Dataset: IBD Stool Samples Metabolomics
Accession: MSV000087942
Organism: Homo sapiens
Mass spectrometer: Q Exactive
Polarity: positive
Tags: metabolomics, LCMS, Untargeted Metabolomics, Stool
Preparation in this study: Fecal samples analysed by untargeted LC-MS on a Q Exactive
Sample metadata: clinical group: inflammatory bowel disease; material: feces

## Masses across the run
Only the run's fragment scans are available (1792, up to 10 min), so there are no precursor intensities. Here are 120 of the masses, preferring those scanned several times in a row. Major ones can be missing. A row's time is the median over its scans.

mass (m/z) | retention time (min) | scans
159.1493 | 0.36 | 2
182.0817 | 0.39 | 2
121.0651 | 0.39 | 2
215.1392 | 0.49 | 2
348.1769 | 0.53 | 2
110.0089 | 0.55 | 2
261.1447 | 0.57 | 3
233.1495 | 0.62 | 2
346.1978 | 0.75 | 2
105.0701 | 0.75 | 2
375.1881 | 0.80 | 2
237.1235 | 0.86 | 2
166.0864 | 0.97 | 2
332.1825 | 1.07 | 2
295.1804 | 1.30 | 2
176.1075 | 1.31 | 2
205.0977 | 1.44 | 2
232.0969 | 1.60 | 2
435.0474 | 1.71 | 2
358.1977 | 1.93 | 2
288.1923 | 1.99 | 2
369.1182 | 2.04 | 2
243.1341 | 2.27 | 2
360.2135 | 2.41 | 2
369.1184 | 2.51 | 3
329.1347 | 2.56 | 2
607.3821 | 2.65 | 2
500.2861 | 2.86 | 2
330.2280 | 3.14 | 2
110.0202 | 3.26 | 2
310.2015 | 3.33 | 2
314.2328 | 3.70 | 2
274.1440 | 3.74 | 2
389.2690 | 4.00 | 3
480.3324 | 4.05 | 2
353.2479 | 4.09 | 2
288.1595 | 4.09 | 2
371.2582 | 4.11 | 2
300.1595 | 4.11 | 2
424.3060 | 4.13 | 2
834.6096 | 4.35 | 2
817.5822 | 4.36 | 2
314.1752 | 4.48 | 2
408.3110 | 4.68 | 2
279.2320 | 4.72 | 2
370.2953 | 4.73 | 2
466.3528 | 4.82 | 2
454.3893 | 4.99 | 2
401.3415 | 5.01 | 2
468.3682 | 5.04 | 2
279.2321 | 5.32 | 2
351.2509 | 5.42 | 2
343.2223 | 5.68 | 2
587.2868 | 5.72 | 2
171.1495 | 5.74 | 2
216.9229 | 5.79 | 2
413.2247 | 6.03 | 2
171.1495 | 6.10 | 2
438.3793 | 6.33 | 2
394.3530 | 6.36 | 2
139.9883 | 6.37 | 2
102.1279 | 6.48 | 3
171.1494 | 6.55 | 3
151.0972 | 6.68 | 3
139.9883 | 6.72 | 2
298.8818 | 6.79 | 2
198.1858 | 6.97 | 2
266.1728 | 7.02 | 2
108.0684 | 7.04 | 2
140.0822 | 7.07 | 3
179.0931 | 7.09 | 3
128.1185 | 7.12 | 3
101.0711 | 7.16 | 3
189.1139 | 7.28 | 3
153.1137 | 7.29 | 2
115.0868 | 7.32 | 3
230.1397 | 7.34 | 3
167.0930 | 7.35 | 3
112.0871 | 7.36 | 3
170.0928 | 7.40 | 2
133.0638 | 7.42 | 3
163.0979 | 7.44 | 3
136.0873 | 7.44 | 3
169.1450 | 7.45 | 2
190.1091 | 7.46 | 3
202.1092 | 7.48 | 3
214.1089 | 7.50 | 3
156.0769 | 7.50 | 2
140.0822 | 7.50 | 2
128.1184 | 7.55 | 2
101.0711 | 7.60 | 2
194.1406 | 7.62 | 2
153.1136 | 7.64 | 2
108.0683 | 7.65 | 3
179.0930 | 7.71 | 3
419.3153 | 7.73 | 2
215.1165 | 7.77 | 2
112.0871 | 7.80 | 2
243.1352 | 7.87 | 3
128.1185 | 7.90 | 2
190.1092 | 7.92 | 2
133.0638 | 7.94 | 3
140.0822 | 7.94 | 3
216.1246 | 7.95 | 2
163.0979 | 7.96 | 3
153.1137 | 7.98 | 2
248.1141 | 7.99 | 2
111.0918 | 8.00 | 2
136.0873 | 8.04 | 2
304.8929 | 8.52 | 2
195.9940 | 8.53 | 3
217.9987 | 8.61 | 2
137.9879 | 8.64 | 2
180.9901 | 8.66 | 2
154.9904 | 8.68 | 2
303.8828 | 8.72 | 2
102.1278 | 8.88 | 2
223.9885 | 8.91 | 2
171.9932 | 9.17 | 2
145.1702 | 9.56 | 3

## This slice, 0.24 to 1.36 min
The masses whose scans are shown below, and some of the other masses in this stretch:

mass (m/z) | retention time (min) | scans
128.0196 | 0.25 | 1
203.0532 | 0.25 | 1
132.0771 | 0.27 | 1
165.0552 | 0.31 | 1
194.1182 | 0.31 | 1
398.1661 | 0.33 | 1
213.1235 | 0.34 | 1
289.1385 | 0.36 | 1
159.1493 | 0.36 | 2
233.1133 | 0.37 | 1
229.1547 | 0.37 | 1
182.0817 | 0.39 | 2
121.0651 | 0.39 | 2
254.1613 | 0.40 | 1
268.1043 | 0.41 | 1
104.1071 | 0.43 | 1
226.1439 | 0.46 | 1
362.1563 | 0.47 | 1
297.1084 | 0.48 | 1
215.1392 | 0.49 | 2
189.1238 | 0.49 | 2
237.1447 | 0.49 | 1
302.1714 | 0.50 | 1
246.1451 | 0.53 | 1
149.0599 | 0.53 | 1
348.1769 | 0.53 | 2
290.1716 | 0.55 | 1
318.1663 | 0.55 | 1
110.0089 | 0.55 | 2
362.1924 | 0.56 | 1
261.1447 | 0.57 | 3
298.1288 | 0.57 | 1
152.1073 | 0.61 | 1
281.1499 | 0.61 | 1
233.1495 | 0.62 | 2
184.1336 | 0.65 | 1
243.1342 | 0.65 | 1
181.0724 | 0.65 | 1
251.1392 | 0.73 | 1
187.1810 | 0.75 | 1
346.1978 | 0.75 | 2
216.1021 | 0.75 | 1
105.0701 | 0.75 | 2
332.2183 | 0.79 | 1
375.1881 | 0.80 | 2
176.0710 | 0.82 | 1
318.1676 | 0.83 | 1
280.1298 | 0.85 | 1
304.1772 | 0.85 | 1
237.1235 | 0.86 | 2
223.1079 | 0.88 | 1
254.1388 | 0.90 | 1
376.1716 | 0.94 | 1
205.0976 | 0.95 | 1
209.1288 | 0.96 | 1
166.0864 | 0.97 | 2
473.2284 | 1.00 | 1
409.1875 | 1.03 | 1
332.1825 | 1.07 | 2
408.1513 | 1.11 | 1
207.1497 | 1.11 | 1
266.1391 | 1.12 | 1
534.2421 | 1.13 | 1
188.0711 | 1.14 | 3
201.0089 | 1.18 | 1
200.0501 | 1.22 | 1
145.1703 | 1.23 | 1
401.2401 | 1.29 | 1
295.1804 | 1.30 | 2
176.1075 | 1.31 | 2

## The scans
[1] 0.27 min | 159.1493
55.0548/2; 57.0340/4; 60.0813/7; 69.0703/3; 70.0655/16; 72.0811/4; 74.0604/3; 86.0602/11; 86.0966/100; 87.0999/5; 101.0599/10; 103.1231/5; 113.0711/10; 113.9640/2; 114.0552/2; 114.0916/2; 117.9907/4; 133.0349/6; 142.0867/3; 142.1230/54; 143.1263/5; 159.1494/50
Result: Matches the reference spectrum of C3:0 Cadaverine. Formula C8H18N2O, ion [M+H]+, structure N(CCCCCN)C(=O)CC.
Fragment ions:
  159.1494 = C8H19N2O+ (precursor)
  142.1230 = C8H16NO+ (NH3 lost)
  103.1231 = C5H15N2+ (*NCCCCCN)
  86.0966 = C5H12N+ (*CCCCCN)
  86.0602 = C4H8NO+ (*CNC(=O)CC)
  74.0604 = C3H8NO+ (C5H11N lost)
  69.0703 = C5H9+ (C3H10N2O lost)
  60.0813 = C3H10N+ (C5H9NO lost)
  57.0340 = C3H5O+

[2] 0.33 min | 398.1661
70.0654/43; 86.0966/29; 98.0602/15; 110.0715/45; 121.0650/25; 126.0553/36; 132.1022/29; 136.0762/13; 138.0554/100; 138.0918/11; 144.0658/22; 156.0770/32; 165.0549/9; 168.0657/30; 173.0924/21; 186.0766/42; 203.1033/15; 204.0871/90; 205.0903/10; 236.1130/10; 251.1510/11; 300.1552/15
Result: Likely formula C15H27NO11 ([M+H]+, ion C15H28NO11+).
Fragment ions:
  236.1130 = C9H18NO6+
  204.0871 = C8H14NO5+
  186.0766 = C8H12NO4+
  168.0657 = C8H10NO3+
  165.0549 = C9H9O3+
  144.0658 = C6H10NO3+
  138.0918 = C8H12NO+
  138.0554 = C7H8NO2+
  136.0762 = C8H10NO+
  132.1022 = C6H14NO2+
  126.0553 = C6H8NO2+
  121.0650 = C8H9O+
  98.0602 = C5H8NO+
  86.0966 = C5H12N+
  70.0654 = C4H8N+

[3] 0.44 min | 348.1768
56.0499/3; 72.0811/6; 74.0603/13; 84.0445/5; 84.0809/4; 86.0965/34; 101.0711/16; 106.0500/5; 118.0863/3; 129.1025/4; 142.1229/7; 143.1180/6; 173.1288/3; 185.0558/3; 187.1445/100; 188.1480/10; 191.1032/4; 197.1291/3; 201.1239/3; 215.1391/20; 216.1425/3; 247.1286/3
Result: [M+H]+ of C14H25N3O7; a weak lead is Ile-Thr-Asp, CCC(C)C(N)C(=O)NC(C(=O)NC(CC(=O)O)C(=O)O)C(C)O or something close to it. Likely class: Polypeptides.
Fragment ions:
  215.1391 = C10H19N2O3+
  191.1032 = C7H15N2O4+
  187.1445 = C9H19N2O2+
  143.1180 = C7H15N2O+
  142.1229 = C8H16NO+
  129.1025 = C6H13N2O+
  106.0500 = C3H8NO3+
  101.0711 = C4H9N2O+
  86.0965 = C5H12N+
  84.0445 = C4H6NO+
  74.0603 = C3H8NO+
  72.0811 = C4H10N+

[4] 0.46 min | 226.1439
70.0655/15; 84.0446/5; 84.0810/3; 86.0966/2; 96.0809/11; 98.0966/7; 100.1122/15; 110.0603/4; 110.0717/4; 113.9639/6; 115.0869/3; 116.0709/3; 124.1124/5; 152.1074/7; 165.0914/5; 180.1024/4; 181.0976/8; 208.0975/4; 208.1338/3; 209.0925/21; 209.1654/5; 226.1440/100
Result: Likely formula C12H19NO3 ([M+H]+, ion C12H20NO3+).
Fragment ions:
  226.1440 = C12H20NO3+ (precursor)
  208.1338 = C12H18NO2+ (H2O lost)
  180.1024 = C10H14NO2+ (C2H6O lost)
  165.0914 = C10H13O2+ (C2H7NO lost)
  152.1074 = C9H14NO+ (C3H6O2 lost)
  124.1124 = C8H14N+
  116.0709 = C5H10NO2+
  110.0603 = C6H8NO+
  100.1122 = C6H14N+
  98.0966 = C6H12N+
  96.0809 = C6H10N+
  86.0966 = C5H12N+
  84.0810 = C5H10N+
  84.0446 = C4H6NO+
  70.0655 = C4H8N+

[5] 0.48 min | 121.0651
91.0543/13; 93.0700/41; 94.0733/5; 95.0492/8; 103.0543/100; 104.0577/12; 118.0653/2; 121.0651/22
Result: Ion formula C8H9O+; adduct and structure open.
Fragment ions:
  121.0651 = C8H9O+ (precursor)
  103.0543 = C8H7+ (H2O lost)
  95.0492 = C6H7O+ (C2H2 lost)
  93.0700 = C7H9+ (CO lost)
  91.0543 = C7H7+ (CH2O lost)

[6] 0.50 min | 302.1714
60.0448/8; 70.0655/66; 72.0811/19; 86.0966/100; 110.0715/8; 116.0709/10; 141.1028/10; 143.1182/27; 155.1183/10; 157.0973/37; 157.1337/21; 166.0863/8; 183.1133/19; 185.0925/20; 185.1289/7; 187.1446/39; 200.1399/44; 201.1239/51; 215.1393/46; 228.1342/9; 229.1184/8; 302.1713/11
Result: Likely formula C13H23N3O5 ([M+H]+, ion C13H24N3O5+).
Fragment ions:
  302.1713 = C13H24N3O5+ (precursor)
  229.1184 = C10H17N2O4+ (C3H7NO lost)
  228.1342 = C10H18N3O3+ (C3H6O2 lost)
  215.1393 = C10H19N2O3+ (C3H5NO2 lost)
  201.1239 = C9H17N2O3+
  200.1399 = C9H18N3O2+
  187.1446 = C9H19N2O2+
  185.1289 = C9H17N2O2+
  185.0925 = C8H13N2O3+
  183.1133 = C9H15N2O2+
  166.0863 = C9H12NO2+
  157.1337 = C8H17N2O+
  157.0973 = C7H13N2O2+
  155.1183 = C8H15N2O+
  143.1182 = C7H15N2O+
  141.1028 = C7H13N2O+
  116.0709 = C5H10NO2+
  110.0715 = C5H8N3+
  86.0966 = C5H12N+
  72.0811 = C4H10N+
  70.0655 = C4H8N+
  60.0448 = C2H6NO+

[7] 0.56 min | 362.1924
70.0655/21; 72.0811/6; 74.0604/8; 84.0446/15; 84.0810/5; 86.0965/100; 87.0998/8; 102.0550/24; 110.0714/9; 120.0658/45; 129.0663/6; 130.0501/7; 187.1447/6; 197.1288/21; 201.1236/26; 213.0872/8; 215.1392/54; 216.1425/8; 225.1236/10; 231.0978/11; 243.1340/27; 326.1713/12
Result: Likely formula C15H27N3O7 ([M+H]+, ion C15H28N3O7+). Likely class: Polypeptides.
Fragment ions:
  326.1713 = C15H24N3O5+ (2 H2O lost)
  243.1340 = C11H19N2O4+
  231.0978 = C9H15N2O5+
  225.1236 = C11H17N2O3+
  215.1392 = C10H19N2O3+
  213.0872 = C9H13N2O4+
  201.1236 = C9H17N2O3+
  197.1288 = C10H17N2O2+
  187.1447 = C9H19N2O2+
  130.0501 = C5H8NO3+
  129.0663 = C5H9N2O2+
  120.0658 = C4H10NO3+
  110.0714 = C5H8N3+
  102.0550 = C4H8NO2+
  86.0965 = C5H12N+
  84.0810 = C5H10N+
  84.0446 = C4H6NO+
  74.0604 = C3H8NO+
  72.0811 = C4H10N+
  70.0655 = C4H8N+
Structure candidates for C15H27N3O7 [M+H]+, most likely first:
  Ile-Glu-Thr, CCC(C)C(N)C(=O)NC(CCC(=O)O)C(=O)NC(C(=O)O)C(C)O, p=0.25
  Leu-Glu-Thr, CC(C)CC(N)C(=O)NC(CCC(=O)O)C(=O)NC(C(=O)O)C(C)O, p=0.05
  other, p=0.70

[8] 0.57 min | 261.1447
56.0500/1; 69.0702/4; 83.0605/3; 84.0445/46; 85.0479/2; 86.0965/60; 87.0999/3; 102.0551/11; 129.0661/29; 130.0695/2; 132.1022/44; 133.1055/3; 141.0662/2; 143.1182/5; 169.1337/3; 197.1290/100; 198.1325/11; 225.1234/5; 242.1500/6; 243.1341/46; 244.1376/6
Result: Likely formula C11H20N2O5 ([M+H]+, ion C11H21N2O5+).
Fragment ions:
  243.1341 = C11H19N2O4+ (H2O lost)
  225.1234 = C11H17N2O3+ (2 H2O lost)
  197.1290 = C10H17N2O2+ (CH2O2 + H2O lost)
  143.1182 = C7H15N2O+
  132.1022 = C6H14NO2+
  129.0661 = C5H9N2O2+
  102.0551 = C4H8NO2+
  86.0965 = C5H12N+
  84.0445 = C4H6NO+
Structure candidates for C11H20N2O5 [M+H]+, most likely first:
  glutamylisoleucine, CCC(C)C(NC(=O)C(N)CCC(=O)O)C(=O)O, p=0.43
  Glu-Leu, CC(C)CC(NC(=O)C(N)CCC(=O)O)C(=O)O, p=0.03
  gamma-Glu-Ile, CCC(C)C(NC(=O)CCC(N)C(=O)O)C(=O)O, p=0.03
  other, p=0.51

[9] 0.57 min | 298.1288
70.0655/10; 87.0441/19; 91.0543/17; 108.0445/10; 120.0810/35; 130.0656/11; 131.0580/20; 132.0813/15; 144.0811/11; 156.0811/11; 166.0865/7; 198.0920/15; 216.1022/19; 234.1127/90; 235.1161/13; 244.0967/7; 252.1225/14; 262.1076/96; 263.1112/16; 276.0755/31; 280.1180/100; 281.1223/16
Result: Likely formula C14H19NO6 ([M+H]+, ion C14H20NO6+). Likely class: Carboxylic acids and derivatives.
Fragment ions:
  280.1180 = C14H18NO5+ (H2O lost)
  262.1076 = C14H16NO4+ (2 H2O lost)
  252.1225 = C13H18NO4+ (CH2O2 lost)
  244.0967 = C14H14NO3+ (3 H2O lost)
  234.1127 = C13H16NO3+ (CH2O2 + H2O lost)
  216.1022 = C13H14NO2+
  198.0920 = C13H12NO+
  166.0865 = C9H12NO2+
  156.0811 = C11H10N+
  144.0811 = C10H10N+
  132.0813 = C9H10N+
  130.0656 = C9H8N+
  120.0810 = C8H10N+
  108.0445 = C6H6NO+
  91.0543 = C7H7+
  87.0441 = C4H7O2+
  70.0655 = C4H8N+
Structure candidates for C14H19NO6 [M+H]+, most likely first:
  O=C(O)C(Cc1ccccc1)NCC1(O)OCC(O)C1O, p=0.24
  O=C(O)C(Cc1ccccc1)NCC(=O)C(O)C(O)CO, p=0.19
  other, p=0.57

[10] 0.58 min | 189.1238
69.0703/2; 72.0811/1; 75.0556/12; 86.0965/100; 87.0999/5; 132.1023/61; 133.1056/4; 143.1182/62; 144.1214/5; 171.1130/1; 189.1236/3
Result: Likely formula C8H16N2O3 ([M+H]+, ion C8H17N2O3+).
Fragment ions:
  189.1236 = C8H17N2O3+ (precursor)
  143.1182 = C7H15N2O+ (CH2O2 lost)
  132.1023 = C6H14NO2+ (C2H3NO lost)
  86.0965 = C5H12N+
  75.0556 = C2H7N2O+
Structure candidates for C8H16N2O3 [M+H]+, most likely first:
  Gly-Ile, CCC(C)C(NC(=O)CN)C(=O)O, p=0.15
  Gly-Leu, CC(C)CC(NC(=O)CN)C(=O)O, p=0.12
  other, p=0.73

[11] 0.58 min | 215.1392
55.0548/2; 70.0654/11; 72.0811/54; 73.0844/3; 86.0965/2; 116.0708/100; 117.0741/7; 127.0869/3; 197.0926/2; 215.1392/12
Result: [M+H]+, C10H18N2O3, CC(C)C(N)C(=O)N1CCCC1C(=O)O, Valylproline [level 2].
Fragment ions:
  215.1392 = C10H19N2O3+ (precursor)
  127.0869 = C6H11N2O+ (C4H8O2 lost)
  116.0708 = C5H10NO2+ (*N1CCCC1C(=O)O)
  86.0965 = C5H12N+
  72.0811 = C4H10N+ valine immonium
  70.0654 = C4H8N+ pyrrolinium (proline/pyrrolidine immonium)
  55.0548 = C4H7+

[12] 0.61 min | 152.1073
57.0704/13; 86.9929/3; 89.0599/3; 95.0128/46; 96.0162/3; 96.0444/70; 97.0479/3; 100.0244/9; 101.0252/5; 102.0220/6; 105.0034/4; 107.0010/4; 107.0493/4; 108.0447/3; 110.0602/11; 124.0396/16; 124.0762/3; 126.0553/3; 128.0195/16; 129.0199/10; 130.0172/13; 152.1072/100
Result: Likely formula C9H13NO ([M+H]+, ion C9H14NO+).

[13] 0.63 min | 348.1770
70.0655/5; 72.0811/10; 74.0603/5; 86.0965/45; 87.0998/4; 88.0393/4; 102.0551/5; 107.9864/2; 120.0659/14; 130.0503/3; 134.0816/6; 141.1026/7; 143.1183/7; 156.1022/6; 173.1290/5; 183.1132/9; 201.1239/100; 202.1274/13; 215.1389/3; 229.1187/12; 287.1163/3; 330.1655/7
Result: Likely formula C14H25N3O7 ([M+H]+, ion C14H26N3O7+). Likely class: Polypeptides.
Fragment ions:
  330.1655 = C14H24N3O6+ (H2O lost)
  229.1187 = C10H17N2O4+
  201.1239 = C9H17N2O3+
  183.1132 = C9H15N2O2+
  173.1290 = C8H17N2O2+
  156.1022 = C8H14NO2+
  143.1183 = C7H15N2O+
  141.1026 = C7H13N2O+
  134.0816 = C5H12NO3+
  120.0659 = C4H10NO3+
  102.0551 = C4H8NO2+
  88.0393 = C3H6NO2+
  86.0965 = C5H12N+
  74.0603 = C3H8NO+
  72.0811 = C4H10N+
  70.0655 = C4H8N+
Structure candidates for C14H25N3O7 [M+H]+, most likely first:
  Asp-Leu-Thr, CC(C)CC(NC(=O)C(N)CC(=O)O)C(=O)NC(C(=O)O)C(C)O, p=0.13
  Asp-Ile-Thr, CCC(C)C(NC(=O)C(N)CC(=O)O)C(=O)NC(C(=O)O)C(C)O, p=0.07
  other, p=0.80

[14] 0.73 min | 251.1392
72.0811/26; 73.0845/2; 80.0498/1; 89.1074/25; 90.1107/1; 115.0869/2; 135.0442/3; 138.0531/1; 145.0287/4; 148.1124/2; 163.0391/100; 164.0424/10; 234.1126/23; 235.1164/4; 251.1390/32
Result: Level 3: C13H18N2O3 | [M+H]+ | Caffeoyl putrescin or isomer | NCCCCNC(=O)C=Cc1ccc(O)c(O)c1.
Fragment ions:
  251.1390 = C13H19N2O3+ (precursor)
  234.1126 = C13H16NO3+ (NH3 lost)
  163.0391 = C9H7O3+ (C4H12N2 lost)
  135.0442 = C8H7O2+
  115.0869 = C5H11N2O+
  89.1074 = C4H13N2+
  72.0811 = C4H10N+

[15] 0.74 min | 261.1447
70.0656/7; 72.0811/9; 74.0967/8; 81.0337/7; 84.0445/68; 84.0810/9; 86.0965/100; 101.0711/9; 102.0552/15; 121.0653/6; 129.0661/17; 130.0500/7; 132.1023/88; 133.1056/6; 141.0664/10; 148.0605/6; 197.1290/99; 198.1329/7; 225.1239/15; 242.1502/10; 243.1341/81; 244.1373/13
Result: Likely formula C11H20N2O5 ([M+H]+, ion C11H21N2O5+).
Fragment ions:
  243.1341 = C11H19N2O4+ (H2O lost)
  225.1239 = C11H17N2O3+ (2 H2O lost)
  197.1290 = C10H17N2O2+ (CH2O2 + H2O lost)
  148.0605 = C5H10NO4+
  141.0664 = C6H9N2O2+
  132.1023 = C6H14NO2+
  130.0500 = C5H8NO3+
  129.0661 = C5H9N2O2+
  121.0653 = C8H9O+
  102.0552 = C4H8NO2+
  101.0711 = C4H9N2O+
  86.0965 = C5H12N+
  84.0810 = C5H10N+
  84.0445 = C4H6NO+
  81.0337 = C5H5O+
  74.0967 = C4H12N+
  72.0811 = C4H10N+
  70.0656 = C4H8N+
Structure candidates for C11H20N2O5 [M+H]+, most likely first:
  glutamylisoleucine, CCC(C)C(NC(=O)C(N)CCC(=O)O)C(=O)O, p=0.43
  Glu-Leu, CC(C)CC(NC(=O)C(N)CCC(=O)O)C(=O)O, p=0.03
  gamma-Glu-Ile, CCC(C)C(NC(=O)CCC(N)C(=O)O)C(=O)O, p=0.03
  other, p=0.51

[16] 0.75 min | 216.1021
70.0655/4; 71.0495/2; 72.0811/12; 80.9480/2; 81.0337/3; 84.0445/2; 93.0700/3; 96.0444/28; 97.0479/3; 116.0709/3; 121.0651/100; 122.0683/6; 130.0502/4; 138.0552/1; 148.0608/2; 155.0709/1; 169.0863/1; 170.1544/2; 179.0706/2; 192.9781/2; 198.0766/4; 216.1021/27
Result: Ion formula C13H14NO2+; adduct and structure open.
Fragment ions:
  216.1021 = C13H14NO2+ (precursor)
  121.0651 = C8H9O+ (C5H5NO lost)
  96.0444 = C5H6NO+
  70.0655 = C4H8N+

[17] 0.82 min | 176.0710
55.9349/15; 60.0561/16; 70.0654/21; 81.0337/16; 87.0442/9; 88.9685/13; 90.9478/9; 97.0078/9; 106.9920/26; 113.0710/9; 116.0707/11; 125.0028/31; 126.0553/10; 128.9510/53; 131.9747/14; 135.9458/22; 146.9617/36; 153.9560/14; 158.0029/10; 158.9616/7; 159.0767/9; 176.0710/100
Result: Best ion formula, uncertain: C10H10NO2+. A better scan would help confirm this. Much of the strong signal is not assigned to this ion.

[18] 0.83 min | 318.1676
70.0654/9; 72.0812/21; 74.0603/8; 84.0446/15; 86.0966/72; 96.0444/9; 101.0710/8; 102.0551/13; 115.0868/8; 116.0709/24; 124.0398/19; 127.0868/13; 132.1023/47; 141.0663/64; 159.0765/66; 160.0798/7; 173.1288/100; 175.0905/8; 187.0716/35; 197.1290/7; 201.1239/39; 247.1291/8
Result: Likely formula C13H23N3O6 ([M+H]+, ion C13H24N3O6+).
Fragment ions:
  247.1291 = C10H19N2O5+ (C3H5NO lost)
  201.1239 = C9H17N2O3+
  197.1290 = C10H17N2O2+
  187.0716 = C7H11N2O4+
  173.1288 = C8H17N2O2+
  159.0765 = C6H11N2O3+
  141.0663 = C6H9N2O2+
  132.1023 = C6H14NO2+
  127.0868 = C6H11N2O+
  124.0398 = C6H6NO2+
  116.0709 = C5H10NO2+
  115.0868 = C5H11N2O+
  102.0551 = C4H8NO2+
  101.0710 = C4H9N2O+
  96.0444 = C5H6NO+
  86.0966 = C5H12N+
  84.0446 = C4H6NO+
  74.0603 = C3H8NO+
  72.0812 = C4H10N+
  70.0654 = C4H8N+

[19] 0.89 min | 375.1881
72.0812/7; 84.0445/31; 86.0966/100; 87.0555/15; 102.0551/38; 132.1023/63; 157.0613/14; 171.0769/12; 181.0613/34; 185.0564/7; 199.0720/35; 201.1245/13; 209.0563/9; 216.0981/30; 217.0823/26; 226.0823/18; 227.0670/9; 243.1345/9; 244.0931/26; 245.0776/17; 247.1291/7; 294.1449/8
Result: Likely formula C15H26N4O7 ([M+H]+, ion C15H27N4O7+).
Fragment ions:
  294.1449 = C14H20N3O4+
  247.1291 = C10H19N2O5+
  245.0776 = C9H13N2O6+
  244.0931 = C9H14N3O5+
  243.1345 = C11H19N2O4+
  227.0670 = C9H11N2O5+
  226.0823 = C9H12N3O4+
  217.0823 = C8H13N2O5+
  216.0981 = C8H14N3O4+
  201.1245 = C9H17N2O3+
  199.0720 = C8H11N2O4+
  185.0564 = C7H9N2O4+
  181.0613 = C8H9N2O3+
  171.0769 = C7H11N2O3+
  157.0613 = C6H9N2O3+
  132.1023 = C6H14NO2+
  102.0551 = C4H8NO2+
  87.0555 = C3H7N2O+
  86.0966 = C5H12N+
  84.0445 = C4H6NO+
  72.0812 = C4H10N+
Structure candidates for C15H26N4O7 [M+H]+, most likely first:
  Asn-Glu-Ile, CCC(C)C(NC(=O)C(CCC(=O)O)NC(=O)C(N)CC(N)=O)C(=O)O, p=0.09
  Asn-Glu-Leu, CC(C)CC(NC(=O)C(CCC(=O)O)NC(=O)C(N)CC(N)=O)C(=O)O, p=0.06
  other, p=0.85

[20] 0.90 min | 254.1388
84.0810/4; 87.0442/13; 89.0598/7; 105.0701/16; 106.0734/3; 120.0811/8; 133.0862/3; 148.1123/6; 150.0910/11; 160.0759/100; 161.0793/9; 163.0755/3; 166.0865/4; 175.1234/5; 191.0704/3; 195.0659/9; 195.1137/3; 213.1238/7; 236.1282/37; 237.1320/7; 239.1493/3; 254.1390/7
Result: Likely formula C13H19NO4 ([M+H]+, ion C13H20NO4+).
Fragment ions:
  254.1390 = C13H20NO4+ (precursor)
  236.1282 = C13H18NO3+ (H2O lost)
  195.0659 = C10H11O4+ (C3H9N lost)
  166.0865 = C9H12NO2+ (C4H8O2 lost)
  160.0759 = C10H10NO+
  150.0910 = C9H12NO+
  148.1123 = C10H14N+
  120.0811 = C8H10N+
  105.0701 = C8H9+
  89.0598 = C4H9O2+
  87.0442 = C4H7O2+
  84.0810 = C5H10N+

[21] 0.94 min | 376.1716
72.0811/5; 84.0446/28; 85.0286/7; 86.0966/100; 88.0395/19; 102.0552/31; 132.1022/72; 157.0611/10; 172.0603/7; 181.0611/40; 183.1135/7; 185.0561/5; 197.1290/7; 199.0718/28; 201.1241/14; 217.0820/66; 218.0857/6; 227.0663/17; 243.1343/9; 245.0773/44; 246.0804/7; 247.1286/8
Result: Likely formula C15H25N3O8 ([M+H]+, ion C15H26N3O8+). Likely class: Polypeptides.
Fragment ions:
  247.1286 = C10H19N2O5+
  245.0773 = C9H13N2O6+
  243.1343 = C11H19N2O4+
  227.0663 = C9H11N2O5+
  217.0820 = C8H13N2O5+
  201.1241 = C9H17N2O3+
  199.0718 = C8H11N2O4+
  197.1290 = C10H17N2O2+
  185.0561 = C7H9N2O4+
  183.1135 = C9H15N2O2+
  181.0611 = C8H9N2O3+
  172.0603 = C7H10NO4+
  157.0611 = C6H9N2O3+
  132.1022 = C6H14NO2+
  102.0552 = C4H8NO2+
  88.0395 = C3H6NO2+
  86.0966 = C5H12N+
  85.0286 = C4H5O2+
  84.0446 = C4H6NO+
  72.0811 = C4H10N+
Structure candidates for C15H25N3O8 [M+H]+, most likely first:
  Asp-Glu-Leu, CC(C)CC(NC(=O)C(CCC(=O)O)NC(=O)C(N)CC(=O)O)C(=O)O, p=0.10
  Asp-Glu-Ile, CCC(C)C(NC(=O)C(CCC(=O)O)NC(=O)C(N)CC(=O)O)C(=O)O, p=0.07
  Glu-Asp-Ile, CCC(C)C(NC(=O)C(CC(=O)O)NC(=O)C(N)CCC(=O)O)C(=O)O, p=0.04
  other, p=0.79

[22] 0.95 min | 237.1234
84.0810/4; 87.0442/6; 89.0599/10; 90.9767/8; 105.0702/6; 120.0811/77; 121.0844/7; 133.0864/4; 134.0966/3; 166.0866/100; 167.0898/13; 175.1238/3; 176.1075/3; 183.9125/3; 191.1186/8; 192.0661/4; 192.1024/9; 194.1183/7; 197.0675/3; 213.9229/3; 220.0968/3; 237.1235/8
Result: Likely formula C12H16N2O3 ([M+H]+, ion C12H17N2O3+).
Fragment ions:
  237.1235 = C12H17N2O3+ (precursor)
  194.1183 = C11H16NO2+ (HNCO lost)
  192.1024 = C11H14NO2+ (CH3NO lost)
  192.0661 = C10H10NO3+ (C2H7N lost)
  191.1186 = C11H15N2O+ (CH2O2 lost)
  166.0866 = C9H12NO2+ (C3H5NO lost)
  120.0811 = C8H10N+
  105.0702 = C8H9+
  87.0442 = C4H7O2+

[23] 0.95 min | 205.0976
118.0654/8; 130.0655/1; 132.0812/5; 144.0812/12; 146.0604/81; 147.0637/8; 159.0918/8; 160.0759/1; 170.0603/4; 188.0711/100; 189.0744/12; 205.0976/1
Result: [M+H]+ of Tryptophan (C11H12N2O2); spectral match. [nH]1cc(CC(N)C(=O)O)c2ccccc12 The spectrum does not separate it from O=C(O)CNCc1c[nH]c2ccccc12.
Fragment ions:
  205.0976 = C11H13N2O2+ (precursor)
  188.0711 = C11H10NO2+ (NH3 lost)
  170.0603 = C11H8NO+ (H2O + NH3 lost)
  160.0759 = C10H10NO+ (CH3NO lost)
  159.0918 = C10H11N2+ (CH2O2 lost)
  146.0604 = C9H8NO+ (C2H5NO lost)
  144.0812 = C10H10N+ (CH3NO2 lost)
  132.0812 = C9H10N+ (C2H3NO2 lost)
  130.0655 = C9H8N+ (C2H5NO2 lost)
  118.0654 = C8H8N+ (C3H5NO2 lost)

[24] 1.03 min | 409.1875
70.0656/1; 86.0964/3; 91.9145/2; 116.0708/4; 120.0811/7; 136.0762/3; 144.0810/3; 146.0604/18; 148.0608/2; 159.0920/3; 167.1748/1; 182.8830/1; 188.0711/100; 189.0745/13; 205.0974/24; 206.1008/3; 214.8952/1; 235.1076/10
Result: Comes out with scan 23, and the two masses fit one molecule, C11H12N2O2, as [M+H]+ there and [2M+H]+ here. The ion is then C22H25N4O4+.
Fragment ions:
  235.1076 = C12H15N2O3+
  205.0974 = C11H13N2O2+
  188.0711 = C11H10NO2+
  146.0604 = C9H8NO+
  120.0811 = C8H10N+
  116.0708 = C5H10NO2+

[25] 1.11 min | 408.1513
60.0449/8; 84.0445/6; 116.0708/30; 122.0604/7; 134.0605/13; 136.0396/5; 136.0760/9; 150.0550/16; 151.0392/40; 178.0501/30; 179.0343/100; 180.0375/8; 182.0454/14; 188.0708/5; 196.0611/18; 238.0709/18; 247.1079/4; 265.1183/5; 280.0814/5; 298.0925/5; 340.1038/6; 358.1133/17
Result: Likely formula C16H25NO11 ([M+H]+, ion C16H26NO11+). Likely class: Organooxygen compounds.
Fragment ions:
  358.1133 = C15H20NO9+
  340.1038 = C15H18NO8+
  298.0925 = C13H16NO7+
  280.0814 = C13H14NO6+
  196.0611 = C9H10NO4+
  188.0708 = C11H10NO2+
  182.0454 = C8H8NO4+
  179.0343 = C9H7O4+
  178.0501 = C9H8NO3+
  151.0392 = C8H7O3+
  150.0550 = C8H8NO2+
  136.0760 = C8H10NO+
  136.0396 = C7H6NO2+
  134.0605 = C8H8NO+
  122.0604 = C7H8NO+
  116.0708 = C5H10NO2+
  84.0445 = C4H6NO+
  60.0449 = C2H6NO+
Structure candidates for C16H25NO11 [M+H]+, most likely first:
  COC1(C(=O)O)CC(O)C(NC(C)=O)C(C(OC(C)=O)C(O)COC(C)=O)O1 (in silico), p=0.06
  COC1(C(=O)O)CC(OC(C)=O)C(NC(C)=O)C(C(O)C(O)COC(C)=O)O1, p=0.03
  COC(COC(C)=O)C(OC(C)=O)C1OC(O)(C(=O)O)CC(O)C1NC(C)=O (in silico), p=0.03
  other, p=0.88

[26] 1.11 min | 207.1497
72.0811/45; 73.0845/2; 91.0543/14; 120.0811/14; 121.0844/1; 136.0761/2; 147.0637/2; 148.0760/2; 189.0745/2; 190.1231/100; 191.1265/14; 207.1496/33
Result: Likely formula C12H18N2O ([M+H]+, ion C12H19N2O+).
Fragment ions:
  207.1496 = C12H19N2O+ (precursor)
  190.1231 = C12H16NO+ (NH3 lost)
  120.0811 = C8H10N+ (C4H9NO lost)
  91.0543 = C7H7+
  72.0811 = C4H10N+
Structure candidates for C12H18N2O [M+H]+, most likely first:
  N-(4-aminobutyl)-2-phenylacetamide, NCCCCNC(=O)Cc1ccccc1 (in silico), p=0.22
  other, p=0.78

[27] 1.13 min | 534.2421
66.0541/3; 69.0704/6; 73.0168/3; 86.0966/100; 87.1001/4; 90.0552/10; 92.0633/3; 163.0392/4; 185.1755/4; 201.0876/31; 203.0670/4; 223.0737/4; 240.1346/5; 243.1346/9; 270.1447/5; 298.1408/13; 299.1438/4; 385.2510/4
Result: Low-mass fragments fit 90.0552 C3H8NO2+, 86.0966 C5H12N+, 69.0704 C5H9+.

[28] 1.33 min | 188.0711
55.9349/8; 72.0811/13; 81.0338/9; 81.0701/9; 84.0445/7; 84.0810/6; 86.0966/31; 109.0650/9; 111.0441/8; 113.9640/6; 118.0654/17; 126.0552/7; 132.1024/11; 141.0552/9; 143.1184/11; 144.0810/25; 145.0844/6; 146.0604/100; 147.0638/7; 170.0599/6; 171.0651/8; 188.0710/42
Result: Ion formula C11H10NO2+; adduct and structure open.
Fragment ions:
  188.0710 = C11H10NO2+ (precursor)
  170.0599 = C11H8NO+ (H2O lost)
  146.0604 = C9H8NO+ (C2H2O lost)
  144.0810 = C10H10N+ (CO2 lost)
  118.0654 = C8H8N+ (C3H2O2 lost)
  111.0441 = C6H7O2+ (C5H3N lost)
  84.0445 = C4H6NO+
  81.0338 = C5H5O+

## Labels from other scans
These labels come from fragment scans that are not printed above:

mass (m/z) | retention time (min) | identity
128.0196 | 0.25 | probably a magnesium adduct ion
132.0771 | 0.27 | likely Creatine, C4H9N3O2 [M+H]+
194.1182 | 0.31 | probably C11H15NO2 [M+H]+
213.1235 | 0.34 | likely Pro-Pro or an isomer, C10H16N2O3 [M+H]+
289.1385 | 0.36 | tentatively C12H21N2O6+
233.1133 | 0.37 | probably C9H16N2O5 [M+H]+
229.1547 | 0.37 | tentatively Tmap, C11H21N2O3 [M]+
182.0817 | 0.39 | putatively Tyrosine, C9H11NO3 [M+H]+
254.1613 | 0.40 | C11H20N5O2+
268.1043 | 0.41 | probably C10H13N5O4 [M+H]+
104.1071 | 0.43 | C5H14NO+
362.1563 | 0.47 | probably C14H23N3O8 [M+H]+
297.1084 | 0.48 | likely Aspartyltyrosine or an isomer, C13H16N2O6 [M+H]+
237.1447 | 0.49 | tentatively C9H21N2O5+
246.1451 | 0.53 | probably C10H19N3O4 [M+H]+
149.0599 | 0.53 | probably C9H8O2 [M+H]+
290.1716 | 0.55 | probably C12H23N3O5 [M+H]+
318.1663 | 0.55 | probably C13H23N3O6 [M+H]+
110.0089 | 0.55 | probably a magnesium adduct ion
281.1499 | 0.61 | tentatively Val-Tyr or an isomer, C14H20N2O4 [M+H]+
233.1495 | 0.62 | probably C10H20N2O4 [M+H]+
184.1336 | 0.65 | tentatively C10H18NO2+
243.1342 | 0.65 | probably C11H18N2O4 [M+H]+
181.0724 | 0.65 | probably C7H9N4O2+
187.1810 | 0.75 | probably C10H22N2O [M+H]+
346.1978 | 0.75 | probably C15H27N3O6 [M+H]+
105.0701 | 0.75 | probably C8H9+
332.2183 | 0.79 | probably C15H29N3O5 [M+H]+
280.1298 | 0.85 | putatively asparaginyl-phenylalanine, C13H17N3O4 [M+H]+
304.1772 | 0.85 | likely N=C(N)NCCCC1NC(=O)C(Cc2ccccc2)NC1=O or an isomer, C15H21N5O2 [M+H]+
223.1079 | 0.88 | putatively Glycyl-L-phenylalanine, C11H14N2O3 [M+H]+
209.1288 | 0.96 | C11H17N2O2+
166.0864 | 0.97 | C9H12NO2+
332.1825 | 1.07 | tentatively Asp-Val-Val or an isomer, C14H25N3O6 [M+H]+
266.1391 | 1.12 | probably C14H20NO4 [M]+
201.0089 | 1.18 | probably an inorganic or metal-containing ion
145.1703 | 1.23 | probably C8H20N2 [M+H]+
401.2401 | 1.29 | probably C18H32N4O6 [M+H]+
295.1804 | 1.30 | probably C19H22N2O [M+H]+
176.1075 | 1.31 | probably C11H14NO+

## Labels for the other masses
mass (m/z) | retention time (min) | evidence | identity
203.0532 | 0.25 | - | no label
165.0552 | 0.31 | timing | probably [M+H-NH3]+ of the molecule that gives 182.0817 (putatively Tyrosine)
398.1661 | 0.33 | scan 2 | probably C15H27NO11 [M+H]+
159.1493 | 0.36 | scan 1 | putatively C3:0 Cadaverine, C8H18N2O [M+H]+
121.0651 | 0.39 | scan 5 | C8H9O+
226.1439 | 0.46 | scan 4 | probably C12H19NO3 [M+H]+
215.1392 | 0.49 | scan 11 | putatively Valylproline, C10H18N2O3 [M+H]+
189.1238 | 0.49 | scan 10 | probably C8H16N2O3 [M+H]+
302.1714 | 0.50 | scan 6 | probably C13H23N3O5 [M+H]+
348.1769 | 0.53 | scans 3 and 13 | tentatively Ile-Thr-Asp or an isomer, C14H25N3O7 [M+H]+
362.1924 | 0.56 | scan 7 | probably C15H27N3O7 [M+H]+
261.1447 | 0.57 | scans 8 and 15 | probably C11H20N2O5 [M+H]+
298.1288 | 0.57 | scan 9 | probably C14H19NO6 [M+H]+
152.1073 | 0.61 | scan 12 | probably C9H13NO [M+H]+
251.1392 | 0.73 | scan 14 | tentatively Caffeoyl putrescin or an isomer, C13H18N2O3 [M+H]+
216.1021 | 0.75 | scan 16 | C13H14NO2+
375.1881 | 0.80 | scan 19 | probably C15H26N4O7 [M+H]+
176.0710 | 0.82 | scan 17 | tentatively C10H10NO2+ (the spectrum may be mixed)
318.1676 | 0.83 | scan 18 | probably C13H23N3O6 [M+H]+
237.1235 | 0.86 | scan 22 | probably C12H16N2O3 [M+H]+
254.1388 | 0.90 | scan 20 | probably C13H19NO4 [M+H]+
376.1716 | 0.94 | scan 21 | probably C15H25N3O8 [M+H]+
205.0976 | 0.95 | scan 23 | putatively Tryptophan or an isomer, C11H12N2O2 [M+H]+
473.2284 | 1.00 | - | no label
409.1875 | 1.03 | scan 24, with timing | probably [2M+H]+ of the molecule that gives 205.0976 (putatively Tryptophan or an isomer)
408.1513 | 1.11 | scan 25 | probably C16H25NO11 [M+H]+
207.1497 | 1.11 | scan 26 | probably C12H18N2O [M+H]+
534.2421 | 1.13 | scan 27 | no label
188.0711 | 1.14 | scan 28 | C11H10NO2+
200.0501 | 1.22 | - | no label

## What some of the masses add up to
- At 0.39 min, 2 masses probably come from one molecule, putatively Tyrosine (C9H11NO3): 182.0817 [M+H]+ and 165.0552 [M+H-NH3]+.
- At 0.95 min, 2 masses probably come from one molecule, putatively Tryptophan or an isomer (C11H12N2O2): 205.0976 [M+H]+ and 409.1875 [2M+H]+.